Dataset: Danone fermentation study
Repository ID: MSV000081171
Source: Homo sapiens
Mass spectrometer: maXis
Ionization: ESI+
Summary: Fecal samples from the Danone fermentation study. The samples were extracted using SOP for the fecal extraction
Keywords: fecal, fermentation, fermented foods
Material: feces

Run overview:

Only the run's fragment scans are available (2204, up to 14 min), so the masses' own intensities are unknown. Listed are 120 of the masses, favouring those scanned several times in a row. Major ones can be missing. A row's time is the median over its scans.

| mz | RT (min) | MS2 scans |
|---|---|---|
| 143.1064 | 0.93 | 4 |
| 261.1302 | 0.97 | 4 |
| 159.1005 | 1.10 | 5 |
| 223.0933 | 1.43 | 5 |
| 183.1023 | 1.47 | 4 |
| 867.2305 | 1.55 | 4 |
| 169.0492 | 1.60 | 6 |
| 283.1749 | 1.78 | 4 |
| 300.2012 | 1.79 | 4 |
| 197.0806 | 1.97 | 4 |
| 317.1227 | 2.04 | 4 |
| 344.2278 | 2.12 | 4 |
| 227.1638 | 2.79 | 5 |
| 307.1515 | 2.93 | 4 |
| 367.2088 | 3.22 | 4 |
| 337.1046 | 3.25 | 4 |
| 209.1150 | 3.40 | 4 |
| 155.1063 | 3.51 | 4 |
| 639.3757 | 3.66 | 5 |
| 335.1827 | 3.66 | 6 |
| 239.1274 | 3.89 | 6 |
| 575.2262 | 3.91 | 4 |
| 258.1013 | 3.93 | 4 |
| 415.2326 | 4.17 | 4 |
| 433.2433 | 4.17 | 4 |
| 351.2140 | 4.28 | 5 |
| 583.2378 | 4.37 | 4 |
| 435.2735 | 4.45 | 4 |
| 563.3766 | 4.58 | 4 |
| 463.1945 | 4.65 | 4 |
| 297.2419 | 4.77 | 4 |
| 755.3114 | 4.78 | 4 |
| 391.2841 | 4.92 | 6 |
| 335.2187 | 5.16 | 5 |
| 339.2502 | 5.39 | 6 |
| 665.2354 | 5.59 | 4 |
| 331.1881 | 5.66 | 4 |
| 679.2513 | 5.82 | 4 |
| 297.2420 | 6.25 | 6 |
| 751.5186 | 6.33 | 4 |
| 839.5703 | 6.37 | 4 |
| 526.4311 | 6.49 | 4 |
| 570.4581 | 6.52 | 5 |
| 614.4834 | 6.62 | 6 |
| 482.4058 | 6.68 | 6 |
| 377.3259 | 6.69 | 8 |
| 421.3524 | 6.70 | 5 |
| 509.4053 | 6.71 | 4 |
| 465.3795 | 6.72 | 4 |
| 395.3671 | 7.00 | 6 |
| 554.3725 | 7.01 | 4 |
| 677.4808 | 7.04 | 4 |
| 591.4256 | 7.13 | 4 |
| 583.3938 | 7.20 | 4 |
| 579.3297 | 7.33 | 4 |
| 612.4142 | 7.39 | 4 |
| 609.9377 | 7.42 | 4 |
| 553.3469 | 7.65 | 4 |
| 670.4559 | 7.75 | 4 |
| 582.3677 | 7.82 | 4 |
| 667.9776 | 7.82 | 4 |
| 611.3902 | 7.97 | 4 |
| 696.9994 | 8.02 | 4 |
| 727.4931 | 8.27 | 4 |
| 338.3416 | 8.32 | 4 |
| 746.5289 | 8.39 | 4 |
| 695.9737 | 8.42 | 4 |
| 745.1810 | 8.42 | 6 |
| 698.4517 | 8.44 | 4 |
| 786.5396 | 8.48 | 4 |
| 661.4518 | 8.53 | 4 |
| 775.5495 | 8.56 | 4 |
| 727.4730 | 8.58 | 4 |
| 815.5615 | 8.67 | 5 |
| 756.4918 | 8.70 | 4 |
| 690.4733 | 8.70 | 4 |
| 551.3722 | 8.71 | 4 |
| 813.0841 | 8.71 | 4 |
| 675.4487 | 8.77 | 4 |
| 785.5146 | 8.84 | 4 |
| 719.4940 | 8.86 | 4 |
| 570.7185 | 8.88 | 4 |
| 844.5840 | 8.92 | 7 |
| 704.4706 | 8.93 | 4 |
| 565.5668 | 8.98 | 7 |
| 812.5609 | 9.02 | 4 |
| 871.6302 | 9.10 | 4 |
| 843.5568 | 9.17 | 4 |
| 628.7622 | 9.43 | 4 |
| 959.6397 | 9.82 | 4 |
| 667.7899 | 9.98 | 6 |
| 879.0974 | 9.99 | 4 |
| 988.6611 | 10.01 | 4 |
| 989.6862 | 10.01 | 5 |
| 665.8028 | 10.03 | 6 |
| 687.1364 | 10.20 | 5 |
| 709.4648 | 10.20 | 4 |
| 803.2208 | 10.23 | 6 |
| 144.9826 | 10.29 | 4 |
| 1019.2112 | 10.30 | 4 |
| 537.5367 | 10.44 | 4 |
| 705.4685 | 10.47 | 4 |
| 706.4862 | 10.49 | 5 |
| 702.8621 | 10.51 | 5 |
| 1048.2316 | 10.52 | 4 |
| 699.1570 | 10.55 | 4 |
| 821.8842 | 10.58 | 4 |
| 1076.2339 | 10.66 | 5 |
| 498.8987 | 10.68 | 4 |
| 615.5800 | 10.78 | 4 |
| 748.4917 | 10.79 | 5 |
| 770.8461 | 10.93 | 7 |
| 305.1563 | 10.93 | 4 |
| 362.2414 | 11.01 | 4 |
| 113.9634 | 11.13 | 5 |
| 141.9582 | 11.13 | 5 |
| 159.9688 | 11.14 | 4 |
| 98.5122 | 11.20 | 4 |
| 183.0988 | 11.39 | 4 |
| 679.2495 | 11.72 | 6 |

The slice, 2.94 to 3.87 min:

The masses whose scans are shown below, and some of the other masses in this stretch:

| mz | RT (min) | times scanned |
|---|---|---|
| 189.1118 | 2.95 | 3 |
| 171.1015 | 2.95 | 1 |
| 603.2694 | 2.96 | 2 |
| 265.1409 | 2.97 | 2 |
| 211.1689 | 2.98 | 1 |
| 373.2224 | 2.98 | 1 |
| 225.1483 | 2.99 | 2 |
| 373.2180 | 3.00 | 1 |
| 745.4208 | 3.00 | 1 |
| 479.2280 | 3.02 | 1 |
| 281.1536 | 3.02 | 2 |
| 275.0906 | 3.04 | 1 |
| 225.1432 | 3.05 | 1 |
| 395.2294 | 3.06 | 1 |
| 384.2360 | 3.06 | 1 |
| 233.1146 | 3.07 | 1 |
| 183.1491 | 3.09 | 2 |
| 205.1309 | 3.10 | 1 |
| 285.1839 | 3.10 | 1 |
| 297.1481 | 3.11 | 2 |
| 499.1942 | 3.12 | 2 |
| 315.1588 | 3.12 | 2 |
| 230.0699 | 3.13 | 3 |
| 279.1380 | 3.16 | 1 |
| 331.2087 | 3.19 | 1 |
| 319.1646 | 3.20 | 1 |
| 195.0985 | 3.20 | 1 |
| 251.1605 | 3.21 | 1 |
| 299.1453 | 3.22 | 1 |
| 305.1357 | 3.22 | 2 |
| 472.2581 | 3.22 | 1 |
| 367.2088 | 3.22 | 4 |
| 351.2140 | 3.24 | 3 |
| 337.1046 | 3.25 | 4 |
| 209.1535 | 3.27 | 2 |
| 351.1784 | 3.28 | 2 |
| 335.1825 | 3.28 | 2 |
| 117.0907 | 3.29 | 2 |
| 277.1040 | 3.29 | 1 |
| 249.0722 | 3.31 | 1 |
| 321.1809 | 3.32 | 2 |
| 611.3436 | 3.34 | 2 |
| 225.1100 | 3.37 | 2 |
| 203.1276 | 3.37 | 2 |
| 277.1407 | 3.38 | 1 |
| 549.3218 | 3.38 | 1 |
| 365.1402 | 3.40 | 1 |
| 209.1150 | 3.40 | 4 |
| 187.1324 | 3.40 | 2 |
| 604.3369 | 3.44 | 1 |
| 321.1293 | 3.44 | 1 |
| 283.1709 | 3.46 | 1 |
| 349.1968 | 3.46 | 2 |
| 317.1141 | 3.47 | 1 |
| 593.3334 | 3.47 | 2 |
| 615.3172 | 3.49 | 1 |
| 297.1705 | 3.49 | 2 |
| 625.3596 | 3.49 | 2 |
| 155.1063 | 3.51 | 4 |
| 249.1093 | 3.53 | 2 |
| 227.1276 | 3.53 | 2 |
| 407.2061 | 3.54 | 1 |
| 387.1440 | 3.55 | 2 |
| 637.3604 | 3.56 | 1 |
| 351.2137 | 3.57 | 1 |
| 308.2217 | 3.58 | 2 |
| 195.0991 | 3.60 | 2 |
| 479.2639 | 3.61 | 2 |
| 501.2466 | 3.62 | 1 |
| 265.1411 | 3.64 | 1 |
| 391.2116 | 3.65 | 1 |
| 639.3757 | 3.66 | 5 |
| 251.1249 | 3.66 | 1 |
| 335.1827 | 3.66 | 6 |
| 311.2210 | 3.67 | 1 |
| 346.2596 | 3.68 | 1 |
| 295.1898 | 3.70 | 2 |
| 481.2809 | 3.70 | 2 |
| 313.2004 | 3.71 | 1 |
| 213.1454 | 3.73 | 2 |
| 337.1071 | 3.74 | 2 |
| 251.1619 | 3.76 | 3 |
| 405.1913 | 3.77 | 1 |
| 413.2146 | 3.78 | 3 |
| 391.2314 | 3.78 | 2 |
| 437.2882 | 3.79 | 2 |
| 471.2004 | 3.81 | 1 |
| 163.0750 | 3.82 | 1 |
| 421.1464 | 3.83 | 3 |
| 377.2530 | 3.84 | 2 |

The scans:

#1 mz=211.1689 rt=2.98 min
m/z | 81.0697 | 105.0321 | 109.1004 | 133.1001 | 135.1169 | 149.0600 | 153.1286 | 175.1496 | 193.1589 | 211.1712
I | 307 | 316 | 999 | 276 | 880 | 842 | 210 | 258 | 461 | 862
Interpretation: Neutral losses: H2O to 193.1589. Low-mass fragments fit 135.1169 C10H15+, 109.1004 C8H13+, 81.0697 C6H9+.

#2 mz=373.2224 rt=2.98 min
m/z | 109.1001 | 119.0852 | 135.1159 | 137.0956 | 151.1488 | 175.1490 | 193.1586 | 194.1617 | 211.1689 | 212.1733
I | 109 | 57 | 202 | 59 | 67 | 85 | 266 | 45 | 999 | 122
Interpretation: [M+H]+ of C19H32O7; a weak lead is CC1=C(CCC(C)OC2OC(CO)C(O)C(O)C2O)C(C)(C)CC(=O)C1 or something close to it.
Peaks:
- 109.1001 = C8H13+
- 119.0852 = C9H11+
- 135.1159 = C10H15+
- 137.0956 = C9H13O+
- 193.1586 = C13H21O+
- 211.1689 = C13H23O2+

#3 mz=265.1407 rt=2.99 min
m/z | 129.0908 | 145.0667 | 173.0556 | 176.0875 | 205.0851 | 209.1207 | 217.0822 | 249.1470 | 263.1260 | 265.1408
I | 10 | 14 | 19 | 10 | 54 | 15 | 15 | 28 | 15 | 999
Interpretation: Best ion formula, uncertain: C13H22NaO4+. This scan alone may not settle the call.

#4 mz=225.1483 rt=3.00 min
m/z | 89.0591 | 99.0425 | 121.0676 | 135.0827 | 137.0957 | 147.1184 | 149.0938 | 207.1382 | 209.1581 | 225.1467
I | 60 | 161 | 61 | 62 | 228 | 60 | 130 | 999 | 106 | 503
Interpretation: C13H21O3+; most likely C13H20O3 as [M+H]+. No structure assigned.
Peaks:
- 137.0957 = C9H13O+ (C4H8O2 lost)
- 207.1382 = C13H19O2+ (H2O lost)
- 225.1467 = C13H21O3+ precursor

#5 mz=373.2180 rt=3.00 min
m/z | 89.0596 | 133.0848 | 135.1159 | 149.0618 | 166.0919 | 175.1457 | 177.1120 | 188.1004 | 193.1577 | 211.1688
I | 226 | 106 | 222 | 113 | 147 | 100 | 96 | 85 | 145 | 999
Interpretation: Low-mass fragments fit 135.1159 C10H15+, 89.0596 C4H9O2+. Commonly read as 89.0596 (polyethylene glycol unit), though other structures fit.

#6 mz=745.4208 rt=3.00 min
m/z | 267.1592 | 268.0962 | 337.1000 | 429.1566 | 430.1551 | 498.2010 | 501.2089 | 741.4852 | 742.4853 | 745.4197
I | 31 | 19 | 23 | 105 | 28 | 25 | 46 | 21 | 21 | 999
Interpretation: Best ion formula, uncertain: C32H66NaO17+. Another ion of the same compound would help confirm this.

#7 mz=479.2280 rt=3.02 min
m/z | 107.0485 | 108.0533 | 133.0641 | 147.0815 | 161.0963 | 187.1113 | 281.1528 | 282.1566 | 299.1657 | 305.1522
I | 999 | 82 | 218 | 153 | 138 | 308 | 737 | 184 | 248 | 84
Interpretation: [M+H]+ of C25H34O9; a weak lead is OCC1OC(OC(CCc2ccc(O)cc2)CC(O)CCc2ccc(O)cc2)C(O)C(O)C1O or something close to it.
Candidates for C25H34O9 [M+H]+, with the chance of each:
- OCC1OC(OC(CCc2ccc(O)cc2)CC(O)CCc2ccc(O)cc2)C(O)C(O)C1O (0.32)
- OCC1OC(OC(CCc2ccc(O)cc2)C(O)CCCc2ccc(O)cc2)C(O)C(O)C1O (0.04)
- other (0.64)
Peaks:
- 107.0485 = C7H7O+
- 133.0641 = C9H9O+
- 161.0963 = C11H13O+
- 187.1113 = C13H15O+
- 281.1528 = C19H21O2+

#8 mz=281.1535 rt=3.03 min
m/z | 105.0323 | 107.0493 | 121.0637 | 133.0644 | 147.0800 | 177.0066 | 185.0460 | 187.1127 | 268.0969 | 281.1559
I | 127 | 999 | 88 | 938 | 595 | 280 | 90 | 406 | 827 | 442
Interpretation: Best ion formula, uncertain: C19H21O2+.
Candidates, with the chance of each:
- 4-[7-(4-hydroxyphenyl)hepta-1,6-dienyl]phenol, Oc1ccc(C=CCCCC=Cc2ccc(O)cc2)cc1 as [M+H]+ (0.19)
- 1,7-bis(4-hydroxyphenyl)-(6E)-6-hepten-3-ol, Oc1ccc(C=CCCC(O)CCc2ccc(O)cc2)cc1 as [M+H-H2O]+ (0.11)
- other (0.70)
Peaks:
- 105.0323 = C7H5O+
- 107.0493 = C7H7O+
- 121.0637 = C8H9O+
- 133.0644 = C9H9O+
- 147.0800 = C10H11O+
- 281.1559 = C19H21O2+ precursor

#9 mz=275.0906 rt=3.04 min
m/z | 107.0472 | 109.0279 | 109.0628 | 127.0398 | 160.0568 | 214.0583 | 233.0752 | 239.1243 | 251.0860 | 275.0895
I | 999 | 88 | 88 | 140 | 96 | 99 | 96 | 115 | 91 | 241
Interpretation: Ion formula C15H15O5+; adduct and structure open. Some main peaks are unassigned, so the spectrum may be mixed.

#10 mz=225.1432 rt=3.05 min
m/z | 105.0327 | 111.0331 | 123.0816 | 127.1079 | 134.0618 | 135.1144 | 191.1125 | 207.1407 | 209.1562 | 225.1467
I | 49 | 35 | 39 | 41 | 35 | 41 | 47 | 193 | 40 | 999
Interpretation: Not annotated.

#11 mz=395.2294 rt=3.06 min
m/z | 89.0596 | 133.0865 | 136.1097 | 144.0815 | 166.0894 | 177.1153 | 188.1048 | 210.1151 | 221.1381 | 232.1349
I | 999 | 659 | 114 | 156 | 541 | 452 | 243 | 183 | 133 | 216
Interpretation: Low-mass fragments fit 133.0865 C6H13O3+, 89.0596 C4H9O2+. Commonly read as 133.0865 (polyethylene glycol unit), 89.0596 (polyethylene glycol unit), though other structures fit.

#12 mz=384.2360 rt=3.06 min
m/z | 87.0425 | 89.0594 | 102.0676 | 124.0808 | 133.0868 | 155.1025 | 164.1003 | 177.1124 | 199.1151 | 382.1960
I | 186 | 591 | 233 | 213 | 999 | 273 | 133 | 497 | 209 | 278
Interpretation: Best ion formula, uncertain: C20H34NO6+. This scan alone may not settle the call.

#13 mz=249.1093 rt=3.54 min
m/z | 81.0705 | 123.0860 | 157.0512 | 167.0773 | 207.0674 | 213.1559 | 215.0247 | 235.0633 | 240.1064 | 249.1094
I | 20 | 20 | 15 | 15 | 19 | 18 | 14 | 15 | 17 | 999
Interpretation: Best ion formula, uncertain: C12H18NaO4+. This scan alone may not settle the call.

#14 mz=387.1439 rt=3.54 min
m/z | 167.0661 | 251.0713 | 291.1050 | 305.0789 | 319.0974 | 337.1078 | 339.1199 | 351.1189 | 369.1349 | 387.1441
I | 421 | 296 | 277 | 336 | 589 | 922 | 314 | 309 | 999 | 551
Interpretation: Ion formula C21H23O7+; adduct and structure open. This scan alone may not settle the call.

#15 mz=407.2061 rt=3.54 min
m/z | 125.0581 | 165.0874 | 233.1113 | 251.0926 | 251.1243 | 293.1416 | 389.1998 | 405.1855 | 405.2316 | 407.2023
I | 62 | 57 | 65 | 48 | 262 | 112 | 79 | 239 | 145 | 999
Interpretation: No annotation.

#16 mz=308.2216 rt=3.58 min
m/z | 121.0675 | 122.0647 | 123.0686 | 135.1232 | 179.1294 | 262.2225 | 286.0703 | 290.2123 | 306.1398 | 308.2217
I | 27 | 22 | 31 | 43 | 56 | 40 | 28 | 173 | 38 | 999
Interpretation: Best ion formula, uncertain: C18H30NO3+.

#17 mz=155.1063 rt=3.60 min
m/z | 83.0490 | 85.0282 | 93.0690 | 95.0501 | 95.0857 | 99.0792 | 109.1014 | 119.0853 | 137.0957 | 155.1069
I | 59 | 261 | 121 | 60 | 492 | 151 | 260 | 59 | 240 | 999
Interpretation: C9H15O2+; most likely C9H14O2 as [M+H]+. No structure assigned.
Candidates for C9H14O2 [M+H]+, with the chance of each:
- 5-pent-1-enyloxolan-2-one, CCCC=CC1CCC(=O)O1 (0.13)
- 5-(3-methylbut-1-enyl)oxolan-2-one, CC(C)C=CC1CCC(=O)O1 (0.04)
- other (0.83)
Peaks:
- 83.0490 = C5H7O+ (C4H8O lost)
- 85.0282 = C4H5O2+ (C5H10 lost)
- 93.0690 = C7H9+ (C2H6O2 lost)
- 95.0857 = C7H11+ (C2H4O2 lost)
- 99.0792 = C6H11O+ (C3H4O lost)
- 109.1014 = C8H13+ (CH2O2 lost)
- 119.0853 = C9H11+ (2 H2O lost)
- 137.0957 = C9H13O+ (H2O lost)
- 155.1069 = C9H15O2+ precursor

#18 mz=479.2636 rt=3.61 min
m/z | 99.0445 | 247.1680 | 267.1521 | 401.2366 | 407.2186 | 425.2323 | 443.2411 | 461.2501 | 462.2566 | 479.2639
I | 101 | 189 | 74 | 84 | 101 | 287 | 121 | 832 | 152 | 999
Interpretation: C26H39O8+; most likely C26H38O8 as [M+H]+. No structure assigned.
Peaks:
- 99.0445 = C5H7O2+
- 247.1680 = C16H23O2+
- 407.2186 = C26H31O4+
- 425.2323 = C26H33O5+ (3 H2O lost)
- 443.2411 = C26H35O6+ (2 H2O lost)
- 461.2501 = C26H37O7+ (H2O lost)
- 479.2639 = C26H39O8+ precursor

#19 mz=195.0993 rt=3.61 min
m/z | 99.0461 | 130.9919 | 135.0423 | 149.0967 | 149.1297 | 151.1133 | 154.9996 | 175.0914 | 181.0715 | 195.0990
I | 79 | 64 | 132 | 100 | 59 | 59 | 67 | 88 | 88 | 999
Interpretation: Best ion formula, uncertain: C9H16NaO3+. This scan alone may not settle the call.

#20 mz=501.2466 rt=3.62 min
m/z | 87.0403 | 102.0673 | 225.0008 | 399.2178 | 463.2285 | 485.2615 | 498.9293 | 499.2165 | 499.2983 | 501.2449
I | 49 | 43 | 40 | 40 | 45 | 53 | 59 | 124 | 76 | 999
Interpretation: Elutes with scan 18, and the two masses fit one molecule, C26H38O8, as [M+H]+ there and [M+Na]+ here. That would make the ion C26H38NaO8+.

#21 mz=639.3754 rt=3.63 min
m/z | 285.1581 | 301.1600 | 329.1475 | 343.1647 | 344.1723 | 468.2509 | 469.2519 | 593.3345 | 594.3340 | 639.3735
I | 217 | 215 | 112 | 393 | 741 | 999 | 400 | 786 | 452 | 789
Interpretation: C35H51N4O7+; most likely C35H50N4O7 as [M+H]+. No structure assigned.
Peaks:
- 285.1581 = C17H21N2O2+
- 329.1475 = C18H21N2O4+
- 343.1647 = C19H23N2O4+
- 344.1723 = C19H24N2O4+•
- 468.2509 = C28H36O6+•
- 593.3345 = C33H45N4O6+ (C2H6O lost)

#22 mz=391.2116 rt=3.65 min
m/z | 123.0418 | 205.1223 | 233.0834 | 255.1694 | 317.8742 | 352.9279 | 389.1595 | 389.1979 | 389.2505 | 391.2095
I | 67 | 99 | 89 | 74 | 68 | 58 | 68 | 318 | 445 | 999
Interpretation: Best ion formula, uncertain: C20H32NaO6+. This scan alone may not settle the call.

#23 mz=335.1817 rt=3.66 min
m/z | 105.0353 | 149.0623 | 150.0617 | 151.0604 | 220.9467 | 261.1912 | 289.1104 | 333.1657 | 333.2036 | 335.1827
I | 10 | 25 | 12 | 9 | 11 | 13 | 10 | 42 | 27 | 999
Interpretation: Best ion formula, uncertain: C17H28NaO5+. Another ion of the same compound would help confirm this.

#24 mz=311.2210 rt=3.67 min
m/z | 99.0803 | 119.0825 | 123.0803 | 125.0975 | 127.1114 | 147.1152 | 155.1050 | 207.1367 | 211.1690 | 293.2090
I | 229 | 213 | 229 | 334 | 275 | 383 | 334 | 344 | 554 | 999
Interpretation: C18H31O4+; most likely C18H30O4 as [M+H]+. No structure assigned.

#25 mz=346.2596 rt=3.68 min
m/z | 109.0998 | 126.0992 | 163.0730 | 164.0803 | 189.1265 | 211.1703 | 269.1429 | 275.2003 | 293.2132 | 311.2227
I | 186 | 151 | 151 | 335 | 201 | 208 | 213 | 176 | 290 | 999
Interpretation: Best ion formula, uncertain: C18H36NO5+. This scan alone may not settle the call.

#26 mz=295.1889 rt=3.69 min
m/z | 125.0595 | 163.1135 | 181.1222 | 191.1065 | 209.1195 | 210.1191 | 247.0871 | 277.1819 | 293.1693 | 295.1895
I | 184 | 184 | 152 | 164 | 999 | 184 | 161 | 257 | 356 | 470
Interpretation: Ion formula C17H27O4+; adduct and structure open. This scan alone may not settle the call. Some main peaks are unassigned, so the spectrum may be mixed.

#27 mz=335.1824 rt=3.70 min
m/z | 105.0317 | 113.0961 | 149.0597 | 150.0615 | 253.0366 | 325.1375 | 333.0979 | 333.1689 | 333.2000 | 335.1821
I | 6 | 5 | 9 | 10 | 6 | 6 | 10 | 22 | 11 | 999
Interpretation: Best ion formula, uncertain: C17H28NaO5+. Another ion of the same compound would help confirm this.

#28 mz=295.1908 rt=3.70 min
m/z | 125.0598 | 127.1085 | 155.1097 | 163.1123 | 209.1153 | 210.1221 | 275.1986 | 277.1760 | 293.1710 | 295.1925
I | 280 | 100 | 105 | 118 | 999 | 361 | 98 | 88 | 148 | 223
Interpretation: Ion formula C17H27O4+; adduct and structure open. This scan alone may not settle the call.

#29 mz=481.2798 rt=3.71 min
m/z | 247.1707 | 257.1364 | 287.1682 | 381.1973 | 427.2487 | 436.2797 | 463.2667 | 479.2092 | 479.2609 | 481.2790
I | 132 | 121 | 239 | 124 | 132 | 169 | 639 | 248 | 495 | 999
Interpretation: Best ion formula, uncertain: C26H41O8+. This scan alone may not settle the call.

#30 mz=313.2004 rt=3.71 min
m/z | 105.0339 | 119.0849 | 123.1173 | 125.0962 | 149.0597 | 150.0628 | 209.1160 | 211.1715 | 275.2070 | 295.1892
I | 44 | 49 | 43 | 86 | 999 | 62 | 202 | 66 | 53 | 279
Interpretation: C17H29O5+; most likely C17H28O5 as [M+H]+. No structure assigned.
Peaks:
- 105.0339 = C7H5O+
- 119.0849 = C9H11+
- 123.1173 = C9H15+
- 125.0962 = C8H13O+
- 149.0597 = C9H9O2+
- 209.1160 = C12H17O3+
- 295.1892 = C17H27O4+ (H2O lost)

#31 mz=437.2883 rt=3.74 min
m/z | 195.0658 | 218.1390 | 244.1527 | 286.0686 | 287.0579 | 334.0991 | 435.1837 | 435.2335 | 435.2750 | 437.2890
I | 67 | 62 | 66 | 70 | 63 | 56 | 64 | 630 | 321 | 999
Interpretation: Not annotated.

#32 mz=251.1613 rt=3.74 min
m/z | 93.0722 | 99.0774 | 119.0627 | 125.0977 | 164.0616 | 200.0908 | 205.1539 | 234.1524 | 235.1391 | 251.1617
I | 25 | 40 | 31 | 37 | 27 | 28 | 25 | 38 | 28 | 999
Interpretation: Best ion formula, uncertain: C13H24NaO3+. This scan alone may not settle the call.

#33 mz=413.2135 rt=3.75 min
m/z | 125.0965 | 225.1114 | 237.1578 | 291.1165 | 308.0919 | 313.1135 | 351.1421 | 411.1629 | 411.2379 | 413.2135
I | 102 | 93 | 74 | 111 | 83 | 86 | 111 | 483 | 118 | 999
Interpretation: Ion formula C19H34NaO8+; adduct and structure open. Another ion of the same compound would help confirm this.

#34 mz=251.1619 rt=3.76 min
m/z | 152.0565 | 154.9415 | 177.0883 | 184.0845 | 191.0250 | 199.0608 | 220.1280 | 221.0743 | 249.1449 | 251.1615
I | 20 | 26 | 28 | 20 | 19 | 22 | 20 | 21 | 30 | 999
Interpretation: Best ion formula, uncertain: C13H24NaO3+.

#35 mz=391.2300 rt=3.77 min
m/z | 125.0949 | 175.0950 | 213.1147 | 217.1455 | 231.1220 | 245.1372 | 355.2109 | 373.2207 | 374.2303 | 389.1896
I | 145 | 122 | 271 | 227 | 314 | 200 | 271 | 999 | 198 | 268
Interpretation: Best ion formula, uncertain: C19H35O8+.
Peaks:
- 125.0949 = C8H13O+
- 175.0950 = C8H15O4+
- 231.1220 = C11H19O5+
- 245.1372 = C12H21O5+
- 355.2109 = C19H31O6+ (2 H2O lost)
- 373.2207 = C19H33O7+ (H2O lost)

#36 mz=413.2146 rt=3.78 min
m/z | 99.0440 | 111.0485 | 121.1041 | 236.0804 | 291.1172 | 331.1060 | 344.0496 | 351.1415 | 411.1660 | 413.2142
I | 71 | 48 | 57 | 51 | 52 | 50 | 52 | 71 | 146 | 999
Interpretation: Ion formula C19H34NaO8+; adduct and structure open. Another ion of the same compound would help confirm this.

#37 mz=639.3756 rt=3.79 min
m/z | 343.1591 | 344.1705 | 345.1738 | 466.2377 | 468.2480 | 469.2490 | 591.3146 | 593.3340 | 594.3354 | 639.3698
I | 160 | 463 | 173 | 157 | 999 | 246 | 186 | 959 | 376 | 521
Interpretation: C35H51N4O7+; most likely C35H50N4O7 as [M+H]+. No structure assigned.
Peaks:
- 343.1591 = C14H23N4O6+
- 344.1705 = C16H26NO7+
- 468.2480 = C26H34N3O5+
- 591.3146 = C33H43N4O6+
- 593.3340 = C33H45N4O6+ (C2H6O lost)
- 639.3698 = C35H51N4O7+ precursor

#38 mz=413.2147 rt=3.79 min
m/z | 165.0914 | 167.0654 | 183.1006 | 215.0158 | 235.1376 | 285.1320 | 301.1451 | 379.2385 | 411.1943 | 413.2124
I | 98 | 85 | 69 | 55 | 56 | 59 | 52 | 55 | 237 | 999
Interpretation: Ion formula C19H34NaO8+; adduct and structure open. Another ion of the same compound would help confirm this.

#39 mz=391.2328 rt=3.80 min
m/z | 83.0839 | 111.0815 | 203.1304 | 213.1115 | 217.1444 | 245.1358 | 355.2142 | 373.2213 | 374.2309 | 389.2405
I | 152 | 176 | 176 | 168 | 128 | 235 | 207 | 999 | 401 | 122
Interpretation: C20H31N4O4+; most likely C20H30N4O4 as [M+H]+. No structure assigned. This scan alone may not settle the call.
Peaks:
- 203.1304 = C13H17NO+•
- 213.1115 = C11H17O4+
- 217.1444 = C12H17N4+
- 373.2213 = C20H29N4O3+ (H2O lost)
- 374.2309 = C20H30N4O3+•

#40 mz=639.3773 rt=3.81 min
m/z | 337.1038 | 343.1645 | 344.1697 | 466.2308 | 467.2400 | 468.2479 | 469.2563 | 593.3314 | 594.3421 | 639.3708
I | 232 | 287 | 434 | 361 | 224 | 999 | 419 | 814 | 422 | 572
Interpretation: C35H51N4O7+; most likely C35H50N4O7 as [M+H]+. No structure assigned.
Peaks:
- 337.1038 = C15H17N2O7+
- 343.1645 = C19H23N2O4+
- 344.1697 = C16H26NO7+
- 466.2308 = C26H32N3O5+
- 467.2400 = C28H35O6+
- 468.2479 = C26H34N3O5+
- 469.2563 = C28H37O6+
- 593.3314 = C33H45N4O6+ (C2H6O lost)
- 639.3708 = C35H51N4O7+ precursor

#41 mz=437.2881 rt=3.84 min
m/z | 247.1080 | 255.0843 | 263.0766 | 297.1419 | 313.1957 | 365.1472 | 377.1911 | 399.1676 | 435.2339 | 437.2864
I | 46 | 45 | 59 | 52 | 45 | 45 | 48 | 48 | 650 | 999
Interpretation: Unknown.

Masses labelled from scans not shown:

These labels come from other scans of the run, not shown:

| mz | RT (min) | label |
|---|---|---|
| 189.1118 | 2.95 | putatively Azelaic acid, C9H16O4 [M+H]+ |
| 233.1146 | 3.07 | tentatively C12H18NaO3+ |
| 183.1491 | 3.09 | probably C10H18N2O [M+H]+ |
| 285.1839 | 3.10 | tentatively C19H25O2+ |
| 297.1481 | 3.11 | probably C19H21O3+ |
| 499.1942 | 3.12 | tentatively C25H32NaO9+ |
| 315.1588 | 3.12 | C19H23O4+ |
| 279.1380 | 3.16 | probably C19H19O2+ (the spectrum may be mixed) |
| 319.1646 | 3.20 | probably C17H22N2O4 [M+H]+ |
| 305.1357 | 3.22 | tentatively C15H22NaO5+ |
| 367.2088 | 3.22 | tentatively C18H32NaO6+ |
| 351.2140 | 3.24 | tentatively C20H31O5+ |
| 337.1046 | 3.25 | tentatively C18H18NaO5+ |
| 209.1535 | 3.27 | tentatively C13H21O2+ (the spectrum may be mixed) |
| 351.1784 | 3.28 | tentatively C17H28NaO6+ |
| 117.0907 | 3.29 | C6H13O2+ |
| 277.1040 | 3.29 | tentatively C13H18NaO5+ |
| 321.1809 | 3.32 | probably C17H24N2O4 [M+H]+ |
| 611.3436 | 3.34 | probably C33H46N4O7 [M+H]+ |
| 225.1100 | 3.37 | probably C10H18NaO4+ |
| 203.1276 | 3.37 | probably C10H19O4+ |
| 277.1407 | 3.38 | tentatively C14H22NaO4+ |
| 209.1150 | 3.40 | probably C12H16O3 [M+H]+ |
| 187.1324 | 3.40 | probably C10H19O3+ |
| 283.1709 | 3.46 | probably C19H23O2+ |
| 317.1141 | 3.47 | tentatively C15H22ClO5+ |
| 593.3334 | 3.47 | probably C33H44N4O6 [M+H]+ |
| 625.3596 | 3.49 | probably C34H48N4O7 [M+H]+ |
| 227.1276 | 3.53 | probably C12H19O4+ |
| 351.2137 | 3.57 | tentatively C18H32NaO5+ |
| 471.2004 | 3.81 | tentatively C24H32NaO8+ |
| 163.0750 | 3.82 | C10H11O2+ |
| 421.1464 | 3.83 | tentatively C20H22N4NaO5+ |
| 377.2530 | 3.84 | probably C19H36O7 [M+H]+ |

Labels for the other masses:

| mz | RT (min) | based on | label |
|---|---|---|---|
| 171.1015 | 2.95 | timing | probably [M+H-H2O]+ of the molecule that gives 189.1118 (putatively Azelaic acid) |
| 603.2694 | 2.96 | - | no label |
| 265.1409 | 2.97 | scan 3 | tentatively C13H22NaO4+ |
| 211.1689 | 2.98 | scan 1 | no label |
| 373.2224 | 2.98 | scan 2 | tentatively CC1=C(CCC(C)OC2OC(CO)C(O)C(O)C2O)C(C)(C)CC(=O)C1 or an isomer, C19H32O7 [M+H]+ |
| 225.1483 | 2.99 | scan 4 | probably C13H20O3 [M+H]+ |
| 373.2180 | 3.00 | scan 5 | no label |
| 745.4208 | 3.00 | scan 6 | tentatively C32H66NaO17+ |
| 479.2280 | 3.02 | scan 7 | tentatively OCC1OC(OC(CCc2ccc(O)cc2)CC(O)CCc2ccc(O)cc2)C(O)C(O)C1O or an isomer, C25H34O9 [M+H]+ |
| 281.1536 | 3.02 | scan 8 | tentatively C19H21O2+ |
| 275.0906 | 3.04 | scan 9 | probably C15H15O5+ (the spectrum may be mixed) |
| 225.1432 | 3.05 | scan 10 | no label |
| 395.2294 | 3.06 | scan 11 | no label |
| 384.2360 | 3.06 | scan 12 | tentatively C20H34NO6+ |
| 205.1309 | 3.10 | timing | probably [M+Na]+ of the molecule that gives 183.1491 (C10H18N2O) |
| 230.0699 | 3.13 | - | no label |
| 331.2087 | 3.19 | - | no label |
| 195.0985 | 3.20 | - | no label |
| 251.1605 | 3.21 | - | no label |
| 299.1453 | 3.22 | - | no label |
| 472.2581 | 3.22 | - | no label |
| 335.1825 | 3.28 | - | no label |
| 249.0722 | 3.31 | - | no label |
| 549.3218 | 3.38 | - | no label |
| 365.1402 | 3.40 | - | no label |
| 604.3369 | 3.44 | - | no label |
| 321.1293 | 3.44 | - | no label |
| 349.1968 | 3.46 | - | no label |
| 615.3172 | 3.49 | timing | probably [M+Na]+ of the molecule that gives 593.3334 (C33H44N4O6) |
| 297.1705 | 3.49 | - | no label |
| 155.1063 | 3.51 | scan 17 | probably C9H14O2 [M+H]+ |
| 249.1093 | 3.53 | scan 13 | tentatively C12H18NaO4+ |
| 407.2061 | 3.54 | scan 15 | no label |
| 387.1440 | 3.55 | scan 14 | probably C21H23O7+ |
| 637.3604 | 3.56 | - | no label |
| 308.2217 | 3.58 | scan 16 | tentatively C18H30NO3+ |
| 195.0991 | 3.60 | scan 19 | tentatively C9H16NaO3+ |
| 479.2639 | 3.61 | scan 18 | probably C26H38O8 [M+H]+ |
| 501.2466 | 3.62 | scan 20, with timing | probably [M+Na]+ of the molecule that gives 479.2639 (C26H38O8) |
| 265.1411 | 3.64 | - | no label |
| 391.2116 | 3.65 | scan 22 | tentatively C20H32NaO6+ |
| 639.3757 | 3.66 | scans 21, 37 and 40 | probably C35H50N4O7 [M+H]+ |
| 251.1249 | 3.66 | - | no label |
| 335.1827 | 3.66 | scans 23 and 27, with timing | probably [M+Na]+ of the molecule that gives 313.2004 (C17H28O5) |
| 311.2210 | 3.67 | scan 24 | probably C18H30O4 [M+H]+ |
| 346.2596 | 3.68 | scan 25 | tentatively C18H36NO5+ |
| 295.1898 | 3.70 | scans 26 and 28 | probably C17H27O4+ (the spectrum may be mixed) |
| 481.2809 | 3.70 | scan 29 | tentatively C26H41O8+ |
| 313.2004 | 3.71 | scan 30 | probably C17H28O5 [M+H]+ |
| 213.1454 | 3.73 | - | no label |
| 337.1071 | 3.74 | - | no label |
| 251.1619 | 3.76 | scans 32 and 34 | tentatively C13H24NaO3+ |
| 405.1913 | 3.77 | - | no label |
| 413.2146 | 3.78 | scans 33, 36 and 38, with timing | probably C19H34NaO8+, though it may just be [M+Na]+ of the molecule that gives 391.2314 (C20H30N4O4) |
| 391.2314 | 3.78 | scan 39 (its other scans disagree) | probably C20H30N4O4 [M+H]+ |
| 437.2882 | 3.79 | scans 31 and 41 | no label |

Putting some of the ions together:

- At 2.95 min, 2 masses probably come from one molecule, putatively Azelaic acid (C9H16O4): 189.1118 [M+H]+ and 171.1015 [M+H-H2O]+.
- At 3.09 min, 2 masses probably come from one molecule, C10H18N2O: 183.1491 [M+H]+ and 205.1309 [M+Na]+.
- At 3.47 min, 2 masses probably come from one molecule, C33H44N4O6: 593.3334 [M+H]+ and 615.3172 [M+Na]+.
- At 3.61 min, 2 masses probably come from one molecule, C26H38O8: 479.2639 [M+H]+ and 501.2466 [M+Na]+.
- At 3.71 min, 2 masses probably come from one molecule, C17H28O5: 313.2004 [M+H]+ and 335.1827 [M+Na]+.